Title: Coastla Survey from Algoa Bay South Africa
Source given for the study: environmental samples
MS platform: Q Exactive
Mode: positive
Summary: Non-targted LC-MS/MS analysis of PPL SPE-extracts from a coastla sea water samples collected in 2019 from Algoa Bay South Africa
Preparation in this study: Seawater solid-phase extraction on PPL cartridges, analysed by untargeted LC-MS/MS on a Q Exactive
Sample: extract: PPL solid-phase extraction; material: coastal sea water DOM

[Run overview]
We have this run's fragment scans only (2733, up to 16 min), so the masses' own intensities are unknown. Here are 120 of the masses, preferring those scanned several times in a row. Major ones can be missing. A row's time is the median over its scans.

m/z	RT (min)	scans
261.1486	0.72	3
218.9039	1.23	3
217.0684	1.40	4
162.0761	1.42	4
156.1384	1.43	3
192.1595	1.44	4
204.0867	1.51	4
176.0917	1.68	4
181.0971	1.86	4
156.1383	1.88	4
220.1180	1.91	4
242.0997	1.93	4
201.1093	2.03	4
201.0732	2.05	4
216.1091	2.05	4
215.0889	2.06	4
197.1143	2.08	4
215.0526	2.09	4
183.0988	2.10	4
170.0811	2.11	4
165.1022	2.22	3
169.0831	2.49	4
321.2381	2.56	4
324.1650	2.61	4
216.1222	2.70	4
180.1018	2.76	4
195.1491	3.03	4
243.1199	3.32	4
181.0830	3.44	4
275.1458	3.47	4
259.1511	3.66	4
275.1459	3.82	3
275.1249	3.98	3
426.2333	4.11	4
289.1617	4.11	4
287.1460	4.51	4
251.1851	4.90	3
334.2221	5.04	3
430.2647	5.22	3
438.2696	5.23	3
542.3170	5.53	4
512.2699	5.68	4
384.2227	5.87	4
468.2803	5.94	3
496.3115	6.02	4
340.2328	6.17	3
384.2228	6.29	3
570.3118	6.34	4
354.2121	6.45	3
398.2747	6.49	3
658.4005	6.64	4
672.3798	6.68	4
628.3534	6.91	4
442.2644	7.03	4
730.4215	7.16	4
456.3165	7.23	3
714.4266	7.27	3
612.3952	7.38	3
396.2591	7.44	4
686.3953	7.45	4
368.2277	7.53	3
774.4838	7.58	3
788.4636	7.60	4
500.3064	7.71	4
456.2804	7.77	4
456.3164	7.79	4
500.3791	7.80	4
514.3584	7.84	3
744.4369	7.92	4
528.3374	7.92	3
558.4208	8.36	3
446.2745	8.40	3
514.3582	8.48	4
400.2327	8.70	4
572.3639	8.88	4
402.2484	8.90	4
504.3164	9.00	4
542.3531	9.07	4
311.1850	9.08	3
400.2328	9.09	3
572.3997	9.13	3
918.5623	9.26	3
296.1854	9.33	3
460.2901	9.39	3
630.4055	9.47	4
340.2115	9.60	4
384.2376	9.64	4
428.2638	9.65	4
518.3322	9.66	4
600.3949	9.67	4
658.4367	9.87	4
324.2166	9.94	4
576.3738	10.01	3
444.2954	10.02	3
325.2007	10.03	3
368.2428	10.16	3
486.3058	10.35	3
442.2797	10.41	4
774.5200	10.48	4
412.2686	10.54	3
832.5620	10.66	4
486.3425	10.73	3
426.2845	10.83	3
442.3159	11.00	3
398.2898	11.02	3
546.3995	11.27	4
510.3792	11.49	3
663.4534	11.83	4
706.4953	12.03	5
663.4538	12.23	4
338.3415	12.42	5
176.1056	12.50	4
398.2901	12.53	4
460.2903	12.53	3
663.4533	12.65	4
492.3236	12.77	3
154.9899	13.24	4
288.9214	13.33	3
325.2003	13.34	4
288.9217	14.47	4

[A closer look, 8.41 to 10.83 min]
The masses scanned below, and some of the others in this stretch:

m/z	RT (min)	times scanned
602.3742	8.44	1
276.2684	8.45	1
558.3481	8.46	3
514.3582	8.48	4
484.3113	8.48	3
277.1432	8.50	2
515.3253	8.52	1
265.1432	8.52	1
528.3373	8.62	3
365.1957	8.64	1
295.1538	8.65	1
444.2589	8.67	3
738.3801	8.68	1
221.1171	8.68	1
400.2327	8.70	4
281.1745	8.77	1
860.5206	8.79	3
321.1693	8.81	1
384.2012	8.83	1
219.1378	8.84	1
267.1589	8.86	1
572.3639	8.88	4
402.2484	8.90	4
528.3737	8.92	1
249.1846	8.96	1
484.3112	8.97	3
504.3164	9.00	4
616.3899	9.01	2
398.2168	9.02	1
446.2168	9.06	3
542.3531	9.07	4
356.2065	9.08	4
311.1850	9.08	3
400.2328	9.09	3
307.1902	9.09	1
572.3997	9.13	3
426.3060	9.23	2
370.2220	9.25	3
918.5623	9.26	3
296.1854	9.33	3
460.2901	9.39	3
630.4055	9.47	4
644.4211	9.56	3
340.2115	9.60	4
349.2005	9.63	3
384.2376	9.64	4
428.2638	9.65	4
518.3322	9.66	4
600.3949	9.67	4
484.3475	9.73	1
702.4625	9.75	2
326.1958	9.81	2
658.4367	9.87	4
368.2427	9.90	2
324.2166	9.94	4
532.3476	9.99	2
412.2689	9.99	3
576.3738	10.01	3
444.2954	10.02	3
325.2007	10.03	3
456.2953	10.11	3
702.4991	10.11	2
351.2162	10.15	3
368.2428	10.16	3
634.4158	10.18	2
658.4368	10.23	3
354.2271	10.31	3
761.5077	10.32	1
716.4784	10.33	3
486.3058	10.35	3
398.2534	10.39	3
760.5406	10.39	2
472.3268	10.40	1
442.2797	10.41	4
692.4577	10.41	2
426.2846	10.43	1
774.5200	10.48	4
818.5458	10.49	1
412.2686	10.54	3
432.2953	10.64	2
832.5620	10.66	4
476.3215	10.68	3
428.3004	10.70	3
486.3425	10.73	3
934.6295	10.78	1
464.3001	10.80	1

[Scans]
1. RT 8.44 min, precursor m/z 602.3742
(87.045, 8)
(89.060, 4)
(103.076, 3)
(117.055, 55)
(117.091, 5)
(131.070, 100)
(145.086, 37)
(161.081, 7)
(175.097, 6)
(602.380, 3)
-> Likely formula C27H52O13 ([M+NH4]+, ion C27H56NO13+).
Peaks:
602.380 C27H56NO13+ (precursor)
175.097 C8H15O4+
161.081 C7H13O4+
145.086 C7H13O3+
131.070 C6H11O3+
117.091 C6H13O2+
117.055 C5H9O3+
87.045 C4H7O2+
Possible structures for C27H52O13 [M+NH4]+ (probability):
0.15 CCOC(=O)CCOCCOCCOCCOCCOCCOCCOCCOCCOCC(=O)OC(C)(C)C
0.08 CC(C)(C)OC(=O)CCOCCOCCOCCOCCOCCOCCOCCOCCOCCOCC=O
0.03 C=COCCOCCOCCOCCOCCOCCOCCOCCOCCOCCOCCC(=O)OCC
0.74 none of these

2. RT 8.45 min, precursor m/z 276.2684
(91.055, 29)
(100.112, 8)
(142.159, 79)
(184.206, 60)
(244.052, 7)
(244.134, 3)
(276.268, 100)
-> Tentatively Benzyl-tributylammonium, CCCC[N+](CCCC)(CCCC)Cc1ccccc1 (C19H34N, [M]+). Likely class: Benzene and substituted derivatives.
Peaks:
276.268 C19H34N+ (precursor)
184.206 C12H26N+
142.159 C9H20N+
100.112 C6H14N+
91.055 C7H7+
Possible structures for C19H34N [M]+ (probability):
0.59 Benzyl-tributylammonium, CCCC[N+](CCCC)(CCCC)Cc1ccccc1
0.41 none of these

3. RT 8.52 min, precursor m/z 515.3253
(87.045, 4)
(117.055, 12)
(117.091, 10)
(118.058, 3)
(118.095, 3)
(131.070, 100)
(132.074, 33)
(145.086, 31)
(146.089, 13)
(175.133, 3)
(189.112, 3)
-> Likely formula C23H44O11 ([M+NH4]+, ion C23H48NO11+). What was isolated is the M+1 isotope of that ion.

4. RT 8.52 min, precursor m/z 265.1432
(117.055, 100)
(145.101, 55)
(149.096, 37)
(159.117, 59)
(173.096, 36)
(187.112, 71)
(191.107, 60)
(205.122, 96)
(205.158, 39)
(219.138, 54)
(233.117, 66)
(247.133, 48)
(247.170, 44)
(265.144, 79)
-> Ion formula C15H21O4+; adduct and structure open.
Peaks:
265.144 C15H21O4+ (precursor)
247.133 C15H19O3+
233.117 C14H17O3+
219.138 C14H19O2+
205.122 C13H17O2+
191.107 C12H15O2+
187.112 C13H15O+
173.096 C12H13O+
159.117 C12H15+
149.096 C10H13O+
145.101 C11H13+
117.055 C5H9O3+

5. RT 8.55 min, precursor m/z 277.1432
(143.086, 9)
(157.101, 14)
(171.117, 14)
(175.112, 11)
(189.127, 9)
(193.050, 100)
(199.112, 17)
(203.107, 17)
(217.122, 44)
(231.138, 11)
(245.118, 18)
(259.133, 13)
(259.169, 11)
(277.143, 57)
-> Ion formula C16H21O4+; adduct and structure open.
Peaks:
277.143 C16H21O4+ (precursor)
259.133 C16H19O3+
245.118 C15H17O3+
231.138 C15H19O2+
217.122 C14H17O2+
203.107 C13H15O2+
199.112 C14H15O+
193.050 C10H9O4+
189.127 C13H17O+
175.112 C12H15O+
171.117 C13H15+
157.101 C12H13+
143.086 C11H11+

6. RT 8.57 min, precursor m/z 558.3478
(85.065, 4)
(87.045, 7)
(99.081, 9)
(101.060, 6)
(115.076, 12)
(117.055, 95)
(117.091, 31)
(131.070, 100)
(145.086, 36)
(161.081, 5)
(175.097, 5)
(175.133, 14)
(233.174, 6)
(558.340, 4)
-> Likely formula C25H48O12 ([M+NH4]+, ion C25H52NO12+).
Peaks:
233.174 C12H25O4+
175.133 C9H19O3+
175.097 C8H15O4+
161.081 C7H13O4+
145.086 C7H13O3+
131.070 C6H11O3+
117.091 C6H13O2+
117.055 C5H9O3+
115.076 C6H11O2+
101.060 C5H9O2+
99.081 C6H11O+
87.045 C4H7O2+
85.065 C5H9O+

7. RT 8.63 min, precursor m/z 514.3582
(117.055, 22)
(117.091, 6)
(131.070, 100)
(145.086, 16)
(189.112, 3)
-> Likely formula C24H48O10 ([M+NH4]+, ion C24H52NO10+). Likely class: Organooxygen compounds.
Peaks:
145.086 C7H13O3+
131.070 C6H11O3+
117.091 C6H13O2+
117.055 C5H9O3+
Possible structures for C24H48O10 [M+NH4]+ (probability):
0.13 CC(O)COC(C)COC(C)COC(C)COC(C)COC(C)COC(C)COC(C)C(=O)O (in silico)
0.10 CC(O)COC(C)COC(C)COC(C)COC(C)COC(C)COC(C)COCCC(=O)O
0.04 CC(O)COC(C)COC(C)COC(C)C(=O)OC(C)COC(C)COC(C)COC(C)CO
0.73 none of these

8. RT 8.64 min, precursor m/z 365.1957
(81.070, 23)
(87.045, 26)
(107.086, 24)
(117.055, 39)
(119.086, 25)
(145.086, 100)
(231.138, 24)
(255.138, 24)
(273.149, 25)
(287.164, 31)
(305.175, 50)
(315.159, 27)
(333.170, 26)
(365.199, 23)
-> Ion formula C20H29O6+; adduct and structure open.
Peaks:
365.199 C20H29O6+ (precursor)
333.170 C19H25O5+
315.159 C19H23O4+
305.175 C18H25O4+
287.164 C18H23O3+
273.149 C17H21O3+
255.138 C17H19O2+
231.138 C15H19O2+
145.086 C7H13O3+
119.086 C9H11+
117.055 C5H9O3+
107.086 C8H11+
87.045 C4H7O2+
81.070 C6H9+

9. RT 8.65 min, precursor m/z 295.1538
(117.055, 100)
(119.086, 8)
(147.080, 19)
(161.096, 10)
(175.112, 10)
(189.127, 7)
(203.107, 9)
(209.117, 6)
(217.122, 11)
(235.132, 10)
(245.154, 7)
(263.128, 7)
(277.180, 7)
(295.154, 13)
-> Ion formula C16H23O5+; adduct and structure open.
Peaks:
295.154 C16H23O5+ (precursor)
263.128 C15H19O4+
235.132 C14H19O3+
217.122 C14H17O2+
209.117 C12H17O3+
203.107 C13H15O2+
189.127 C13H17O+
175.112 C12H15O+
161.096 C11H13O+
147.080 C10H11O+
119.086 C9H11+
117.055 C5H9O3+

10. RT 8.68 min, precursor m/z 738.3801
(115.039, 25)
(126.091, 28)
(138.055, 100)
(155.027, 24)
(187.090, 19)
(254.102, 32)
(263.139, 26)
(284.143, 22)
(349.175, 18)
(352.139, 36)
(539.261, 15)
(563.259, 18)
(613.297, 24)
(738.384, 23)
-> By mass alone: 138.055 C7H8NO2+, 126.091 C7H12NO+, 115.039 C5H7O3+.

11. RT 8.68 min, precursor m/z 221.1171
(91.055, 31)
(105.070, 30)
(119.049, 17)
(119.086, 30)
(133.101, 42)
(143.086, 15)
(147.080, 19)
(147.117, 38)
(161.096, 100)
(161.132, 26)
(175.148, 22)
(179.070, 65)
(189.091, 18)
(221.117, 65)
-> Ion formula C13H17O3+; adduct and structure open.
Peaks:
221.117 C13H17O3+ (precursor)
189.091 C12H13O2+
179.070 C10H11O3+
161.096 C11H13O+
147.117 C11H15+
147.080 C10H11O+
143.086 C11H11+
133.101 C10H13+
119.086 C9H11+
119.049 C8H7O+
105.070 C8H9+
91.055 C7H7+

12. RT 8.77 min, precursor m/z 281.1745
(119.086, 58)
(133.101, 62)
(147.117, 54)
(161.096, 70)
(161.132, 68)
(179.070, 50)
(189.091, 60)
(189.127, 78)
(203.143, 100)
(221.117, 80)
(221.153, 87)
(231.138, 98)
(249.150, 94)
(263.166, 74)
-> Ion formula C16H25O4+; adduct and structure open.
Peaks:
231.138 C15H19O2+
221.153 C14H21O2+
221.117 C13H17O3+
203.143 C14H19O+
189.127 C13H17O+
179.070 C10H11O3+
161.132 C12H17+
161.096 C11H13O+
147.117 C11H15+
133.101 C10H13+
119.086 C9H11+

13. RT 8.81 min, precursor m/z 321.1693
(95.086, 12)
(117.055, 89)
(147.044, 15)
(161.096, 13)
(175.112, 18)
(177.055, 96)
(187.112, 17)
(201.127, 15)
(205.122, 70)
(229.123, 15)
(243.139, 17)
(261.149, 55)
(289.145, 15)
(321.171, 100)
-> Ion formula C18H25O5+; adduct and structure open.
Peaks:
321.171 C18H25O5+ (precursor)
261.149 C16H21O3+
243.139 C16H19O2+
229.123 C15H17O2+
205.122 C13H17O2+
201.127 C14H17O+
187.112 C13H15O+
177.055 C10H9O3+
175.112 C12H15O+
161.096 C11H13O+
147.044 C9H7O2+
117.055 C5H9O3+
95.086 C7H11+

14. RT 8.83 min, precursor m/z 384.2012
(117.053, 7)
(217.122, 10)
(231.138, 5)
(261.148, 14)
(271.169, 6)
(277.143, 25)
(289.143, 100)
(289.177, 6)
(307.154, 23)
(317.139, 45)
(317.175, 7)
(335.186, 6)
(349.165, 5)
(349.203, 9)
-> Likely formula C19H26O7 ([M+NH4]+, ion C19H30NO7+).
Peaks:
349.165 C19H25O6+
317.139 C18H21O5+
307.154 C17H23O5+
289.143 C17H21O4+
277.143 C16H21O4+
271.169 C18H23O2+
261.148 C16H21O3+
231.138 C15H19O2+
217.122 C14H17O2+

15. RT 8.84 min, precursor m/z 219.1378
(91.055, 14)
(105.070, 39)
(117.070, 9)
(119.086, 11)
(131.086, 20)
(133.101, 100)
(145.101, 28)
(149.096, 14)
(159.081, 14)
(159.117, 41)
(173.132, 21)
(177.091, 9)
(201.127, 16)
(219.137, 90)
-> Ion formula C14H19O2+; adduct and structure open.
Peaks:
219.137 C14H19O2+ (precursor)
201.127 C14H17O+
177.091 C11H13O2+
173.132 C13H17+
159.117 C12H15+
159.081 C11H11O+
149.096 C10H13O+
145.101 C11H13+
133.101 C10H13+
131.086 C10H11+
119.086 C9H11+
117.070 C9H9+
105.070 C8H9+
91.055 C7H7+

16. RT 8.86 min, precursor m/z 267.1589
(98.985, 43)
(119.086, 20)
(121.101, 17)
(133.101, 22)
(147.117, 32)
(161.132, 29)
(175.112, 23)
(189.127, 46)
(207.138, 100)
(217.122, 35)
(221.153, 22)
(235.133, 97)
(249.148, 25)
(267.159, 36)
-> Ion formula C15H23O4+; adduct and structure open.
Peaks:
267.159 C15H23O4+ (precursor)
249.148 C15H21O3+
235.133 C14H19O3+
221.153 C14H21O2+
217.122 C14H17O2+
207.138 C13H19O2+
189.127 C13H17O+
175.112 C12H15O+
161.132 C12H17+
147.117 C11H15+
133.101 C10H13+
121.101 C9H13+
119.086 C9H11+

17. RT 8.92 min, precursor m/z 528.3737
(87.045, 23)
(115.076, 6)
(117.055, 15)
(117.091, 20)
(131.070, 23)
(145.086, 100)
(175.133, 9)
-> Likely formula C25H50O10 ([M+NH4]+, ion C25H54NO10+).
Peaks:
175.133 C9H19O3+
145.086 C7H13O3+
131.070 C6H11O3+
117.091 C6H13O2+
117.055 C5H9O3+
115.076 C6H11O2+
87.045 C4H7O2+

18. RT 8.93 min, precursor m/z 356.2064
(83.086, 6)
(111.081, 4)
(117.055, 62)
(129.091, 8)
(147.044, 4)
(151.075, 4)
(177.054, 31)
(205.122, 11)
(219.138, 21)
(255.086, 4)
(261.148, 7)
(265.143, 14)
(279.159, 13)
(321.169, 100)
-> Ion formula C18H30NO6+; adduct and structure open.
Peaks:
321.169 C18H25O5+
279.159 C16H23O4+
265.143 C15H21O4+
261.148 C16H21O3+
219.138 C14H19O2+
205.122 C13H17O2+
177.054 C10H9O3+
129.091 C7H13O2+
117.055 C5H9O3+
111.081 C7H11O+
83.086 C6H11+

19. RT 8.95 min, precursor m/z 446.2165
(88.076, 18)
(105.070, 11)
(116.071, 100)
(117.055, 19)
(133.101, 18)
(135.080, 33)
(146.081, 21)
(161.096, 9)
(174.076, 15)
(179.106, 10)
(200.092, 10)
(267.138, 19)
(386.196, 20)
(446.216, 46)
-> Likely formula C24H31NO7 ([M+H]+, ion C24H32NO7+).
Peaks:
446.216 C24H32NO7+ (precursor)
386.196 C22H28NO5+
267.138 C18H19O2+
200.092 C9H14NO4+
179.106 C11H15O2+
174.076 C7H12NO4+
161.096 C11H13O+
146.081 C6H12NO3+
135.080 C9H11O+
133.101 C10H13+
117.055 C5H9O3+
116.071 C5H10NO2+
105.070 C8H9+
88.076 C4H10NO+
Possible structures for C24H31NO7 [M+H]+ (probability):
0.10 COC(=O)CN(CC(=O)OC)CC(O)COc1ccc(C(C)(C)c2ccc(O)cc2)cc1 (in silico)
0.90 none of these

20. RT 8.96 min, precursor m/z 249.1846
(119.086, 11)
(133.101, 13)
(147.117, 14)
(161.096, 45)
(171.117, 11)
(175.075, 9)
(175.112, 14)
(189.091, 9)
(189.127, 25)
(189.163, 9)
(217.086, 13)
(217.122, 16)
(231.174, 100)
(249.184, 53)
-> Likely formula C16H24O2 ([M+H]+, ion C16H25O2+).
Peaks:
249.184 C16H25O2+ (precursor)
231.174 C16H23O+
189.163 C14H21+
189.127 C13H17O+
175.112 C12H15O+
171.117 C13H15+
161.096 C11H13O+
147.117 C11H15+
133.101 C10H13+
119.086 C9H11+

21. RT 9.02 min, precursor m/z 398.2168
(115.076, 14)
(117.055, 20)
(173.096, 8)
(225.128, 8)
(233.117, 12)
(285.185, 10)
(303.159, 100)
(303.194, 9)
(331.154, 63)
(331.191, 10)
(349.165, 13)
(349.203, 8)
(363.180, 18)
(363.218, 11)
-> Likely formula C20H28O7 ([M+NH4]+, ion C20H32NO7+).
Peaks:
363.180 C20H27O6+
349.165 C19H25O6+
331.154 C19H23O5+
303.159 C18H23O4+
285.185 C19H25O2+
233.117 C14H17O3+
173.096 C12H13O+
117.055 C5H9O3+
115.076 C6H11O2+

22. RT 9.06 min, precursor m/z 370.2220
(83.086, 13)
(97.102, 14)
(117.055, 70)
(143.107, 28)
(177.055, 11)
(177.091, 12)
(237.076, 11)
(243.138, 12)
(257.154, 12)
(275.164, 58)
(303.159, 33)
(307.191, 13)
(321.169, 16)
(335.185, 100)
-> Likely formula C19H28O6 ([M+NH4]+, ion C19H32NO6+).
Peaks:
335.185 C19H27O5+
321.169 C18H25O5+
307.191 C18H27O4+
303.159 C18H23O4+
275.164 C17H23O3+
257.154 C17H21O2+
243.138 C16H19O2+
177.091 C11H13O2+
177.055 C10H9O3+
143.107 C8H15O2+
117.055 C5H9O3+
97.102 C7H13+
83.086 C6H11+

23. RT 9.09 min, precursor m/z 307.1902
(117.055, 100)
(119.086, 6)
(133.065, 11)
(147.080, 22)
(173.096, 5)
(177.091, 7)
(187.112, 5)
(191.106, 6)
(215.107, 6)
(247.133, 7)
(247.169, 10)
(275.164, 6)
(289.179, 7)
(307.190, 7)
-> Ion formula C18H27O4+; adduct and structure open.
Peaks:
307.190 C18H27O4+ (precursor)
289.179 C18H25O3+
275.164 C17H23O3+
247.169 C16H23O2+
247.133 C15H19O3+
191.106 C12H15O2+
187.112 C13H15O+
177.091 C11H13O2+
173.096 C12H13O+
147.080 C10H11O+
133.065 C9H9O+
119.086 C9H11+
117.055 C5H9O3+

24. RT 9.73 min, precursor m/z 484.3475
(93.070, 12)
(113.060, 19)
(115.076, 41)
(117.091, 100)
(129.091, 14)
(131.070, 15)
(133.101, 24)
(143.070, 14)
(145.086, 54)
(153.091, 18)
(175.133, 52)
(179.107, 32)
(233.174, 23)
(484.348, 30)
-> Tentative formulas, best first: C23H50NO9+ 0.65. Top candidate: [M+NH4]+ of C23H46O9. Assuming C23H50NO9+: assigned product ions: 233.174 C12H25O4+, 179.107 C11H15O2+, 175.133 C9H19O3+, 153.091 C9H13O2+, 145.086 C7H13O3+, 143.070 C7H11O3+, 133.101 C10H13+, 131.070 C6H11O3+, 129.091 C7H13O2+, 117.091 C6H13O2+, 115.076 C6H11O2+, 113.060 C6H9O2+, 93.070 C7H9+.

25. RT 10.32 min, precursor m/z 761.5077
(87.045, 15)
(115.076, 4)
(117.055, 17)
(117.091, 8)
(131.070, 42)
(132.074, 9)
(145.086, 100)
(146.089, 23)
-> Likely formula C36H70O15 ([M+NH4]+, ion C36H74NO15+). What was isolated is the M+1 isotope of that ion.

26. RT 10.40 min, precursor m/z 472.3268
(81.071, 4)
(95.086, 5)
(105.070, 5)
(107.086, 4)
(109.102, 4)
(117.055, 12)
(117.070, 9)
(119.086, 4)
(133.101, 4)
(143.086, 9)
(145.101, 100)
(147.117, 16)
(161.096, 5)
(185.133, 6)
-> Best ion formula, uncertain: C25H46NO7+.
Peaks:
185.133 C14H17+
161.096 C11H13O+
147.117 C11H15+
145.101 C11H13+
143.086 C11H11+
117.070 C9H9+
117.055 C5H9O3+
109.102 C8H13+
107.086 C8H11+
105.070 C8H9+
95.086 C7H11+

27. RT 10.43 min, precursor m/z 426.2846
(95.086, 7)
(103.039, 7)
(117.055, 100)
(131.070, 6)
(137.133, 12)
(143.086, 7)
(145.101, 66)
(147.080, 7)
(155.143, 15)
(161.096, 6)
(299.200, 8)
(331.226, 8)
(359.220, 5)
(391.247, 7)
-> Likely formula C23H36O6 ([M+NH4]+, ion C23H40NO6+).
Peaks:
299.200 C20H27O2+
161.096 C11H13O+
155.143 C10H19O+
147.080 C10H11O+
145.101 C11H13+
143.086 C11H11+
137.133 C10H17+
131.070 C6H11O3+
117.055 C5H9O3+
103.039 C4H7O3+
95.086 C7H11+

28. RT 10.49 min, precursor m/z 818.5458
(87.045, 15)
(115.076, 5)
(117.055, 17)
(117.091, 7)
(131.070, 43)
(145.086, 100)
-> Likely formula C39H76O16 ([M+NH4]+, ion C39H80NO16+).
Peaks:
145.086 C7H13O3+
131.070 C6H11O3+
117.091 C6H13O2+
117.055 C5H9O3+
115.076 C6H11O2+
87.045 C4H7O2+

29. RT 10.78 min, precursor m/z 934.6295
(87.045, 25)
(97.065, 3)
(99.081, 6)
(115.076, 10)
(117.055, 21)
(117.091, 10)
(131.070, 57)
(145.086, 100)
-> By mass alone: 145.086 C7H13O3+, 131.070 C6H11O3+, 117.091 C6H13O2+, 117.055 C5H9O3+, 115.076 C6H11O2+, 99.081 C6H11O+.

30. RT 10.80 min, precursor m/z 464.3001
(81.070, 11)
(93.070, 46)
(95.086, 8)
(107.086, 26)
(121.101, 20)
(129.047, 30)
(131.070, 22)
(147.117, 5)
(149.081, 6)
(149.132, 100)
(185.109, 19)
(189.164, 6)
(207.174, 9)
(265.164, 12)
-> Best ion formula, uncertain: C26H42NO6+.
Peaks:
265.164 C12H25O6+
207.174 C14H23O+
189.164 C14H21+
149.132 C11H17+
149.081 C6H13O4+
147.117 C11H15+
131.070 C6H11O3+
121.101 C9H13+
107.086 C8H11+
95.086 C7H11+
93.070 C7H9+
81.070 C6H9+

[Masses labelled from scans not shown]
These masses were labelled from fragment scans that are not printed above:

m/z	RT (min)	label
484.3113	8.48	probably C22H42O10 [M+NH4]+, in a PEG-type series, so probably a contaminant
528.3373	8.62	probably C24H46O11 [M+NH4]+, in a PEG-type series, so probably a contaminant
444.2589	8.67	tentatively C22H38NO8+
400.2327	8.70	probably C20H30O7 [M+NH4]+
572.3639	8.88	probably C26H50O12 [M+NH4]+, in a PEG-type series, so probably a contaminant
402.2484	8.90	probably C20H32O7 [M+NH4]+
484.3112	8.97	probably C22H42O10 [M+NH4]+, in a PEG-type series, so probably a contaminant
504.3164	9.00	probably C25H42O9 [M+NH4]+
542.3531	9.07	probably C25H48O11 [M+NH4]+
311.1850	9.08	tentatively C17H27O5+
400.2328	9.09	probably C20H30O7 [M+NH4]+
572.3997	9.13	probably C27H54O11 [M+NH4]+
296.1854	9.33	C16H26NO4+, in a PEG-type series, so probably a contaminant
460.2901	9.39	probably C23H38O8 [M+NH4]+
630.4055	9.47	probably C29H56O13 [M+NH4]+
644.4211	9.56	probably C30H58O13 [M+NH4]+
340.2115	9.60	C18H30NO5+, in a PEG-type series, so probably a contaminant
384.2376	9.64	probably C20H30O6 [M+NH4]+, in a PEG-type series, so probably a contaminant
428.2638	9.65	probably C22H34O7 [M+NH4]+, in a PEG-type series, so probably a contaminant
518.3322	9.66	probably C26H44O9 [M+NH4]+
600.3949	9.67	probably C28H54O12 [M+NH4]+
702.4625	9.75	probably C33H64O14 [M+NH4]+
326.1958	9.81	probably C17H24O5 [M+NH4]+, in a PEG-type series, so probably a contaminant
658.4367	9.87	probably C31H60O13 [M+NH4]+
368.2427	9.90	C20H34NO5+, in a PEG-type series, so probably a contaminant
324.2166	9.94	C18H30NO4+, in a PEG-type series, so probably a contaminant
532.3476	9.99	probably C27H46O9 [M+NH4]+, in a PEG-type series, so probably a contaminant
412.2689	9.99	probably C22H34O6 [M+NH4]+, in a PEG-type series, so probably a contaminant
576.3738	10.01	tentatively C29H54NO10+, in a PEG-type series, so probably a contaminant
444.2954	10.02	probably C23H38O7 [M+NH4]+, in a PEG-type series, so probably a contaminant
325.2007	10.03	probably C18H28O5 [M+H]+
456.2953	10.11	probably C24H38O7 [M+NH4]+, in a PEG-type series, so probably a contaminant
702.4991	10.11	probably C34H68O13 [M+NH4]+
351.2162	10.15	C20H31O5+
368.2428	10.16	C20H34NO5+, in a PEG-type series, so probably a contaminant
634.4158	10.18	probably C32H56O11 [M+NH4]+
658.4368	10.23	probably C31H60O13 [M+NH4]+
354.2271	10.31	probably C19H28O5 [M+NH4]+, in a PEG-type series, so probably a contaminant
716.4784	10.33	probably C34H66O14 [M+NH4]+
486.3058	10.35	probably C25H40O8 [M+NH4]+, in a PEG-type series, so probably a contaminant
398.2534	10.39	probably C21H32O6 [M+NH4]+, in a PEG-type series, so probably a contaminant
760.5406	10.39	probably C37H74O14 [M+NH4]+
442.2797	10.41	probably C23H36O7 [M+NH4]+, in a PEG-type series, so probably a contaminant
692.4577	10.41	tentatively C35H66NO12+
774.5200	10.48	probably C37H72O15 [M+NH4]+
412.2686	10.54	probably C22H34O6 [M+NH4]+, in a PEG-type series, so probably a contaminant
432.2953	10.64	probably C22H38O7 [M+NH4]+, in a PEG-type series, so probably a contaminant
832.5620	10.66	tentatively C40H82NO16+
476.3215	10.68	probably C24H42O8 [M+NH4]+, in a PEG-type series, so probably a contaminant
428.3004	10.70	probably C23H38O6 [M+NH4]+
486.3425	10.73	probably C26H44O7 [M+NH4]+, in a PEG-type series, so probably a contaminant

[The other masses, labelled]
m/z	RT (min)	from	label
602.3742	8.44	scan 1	probably C27H52O13 [M+NH4]+
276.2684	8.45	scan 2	tentatively Benzyl-tributylammonium, C19H34N [M]+, usually a lab contaminant
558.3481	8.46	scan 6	probably C25H48O12 [M+NH4]+
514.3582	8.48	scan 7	probably C24H48O10 [M+NH4]+
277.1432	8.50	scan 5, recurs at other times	C16H21O4+ (perhaps background, or a peak's tail)
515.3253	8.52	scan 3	perhaps an isotope peak of C23H48NO11+
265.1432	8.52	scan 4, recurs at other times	C15H21O4+ (perhaps background, or a peak's tail)
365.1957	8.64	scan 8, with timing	probably [M+H-H2O]+ of the molecule that gives 400.2327 (C20H30O7)
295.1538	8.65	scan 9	C16H23O5+
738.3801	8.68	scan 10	no label
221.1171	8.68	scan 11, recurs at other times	C13H17O3+ (perhaps background, or a peak's tail)
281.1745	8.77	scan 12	C16H25O4+
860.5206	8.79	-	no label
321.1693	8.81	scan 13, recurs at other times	C18H25O5+ (perhaps background, or a peak's tail)
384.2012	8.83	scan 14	probably C19H26O7 [M+NH4]+
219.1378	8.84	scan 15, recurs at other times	C14H19O2+ (perhaps background, or a peak's tail)
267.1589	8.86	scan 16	C15H23O4+
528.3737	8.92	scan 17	probably C25H50O10 [M+NH4]+
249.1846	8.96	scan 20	probably C16H24O2 [M+H]+
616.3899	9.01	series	likely an ethoxylated polymer, in a series 44.026 Da apart in neutral mass
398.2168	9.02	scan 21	probably C20H28O7 [M+NH4]+
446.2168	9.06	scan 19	probably C24H31NO7 [M+H]+
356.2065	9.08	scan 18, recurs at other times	C18H30NO6+ (perhaps background, or a peak's tail)
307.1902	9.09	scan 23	C18H27O4+
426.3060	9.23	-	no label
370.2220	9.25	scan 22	probably C19H28O6 [M+NH4]+
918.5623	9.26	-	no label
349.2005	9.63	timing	probably [M+H-H2O]+ of the molecule that gives 384.2376 (C20H30O6), in a PEG-type series, so probably a contaminant
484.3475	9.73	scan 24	no label
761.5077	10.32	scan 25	perhaps an isotope peak of C36H74NO15+
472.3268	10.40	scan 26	tentatively C25H46NO7+
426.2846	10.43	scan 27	probably C23H36O6 [M+NH4]+
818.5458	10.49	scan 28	probably C39H76O16 [M+NH4]+
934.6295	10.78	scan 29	no label
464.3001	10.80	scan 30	tentatively C26H42NO6+

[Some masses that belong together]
- At 8.70 min, 2 masses probably come from one molecule, C20H30O7: 400.2327 [M+NH4]+ and 365.1957 [M+H-H2O]+.
- At 9.64 min, 2 masses probably come from one molecule, C20H30O6, in a PEG-type series, so probably a contaminant: 384.2376 [M+NH4]+ and 349.2005 [M+H-H2O]+.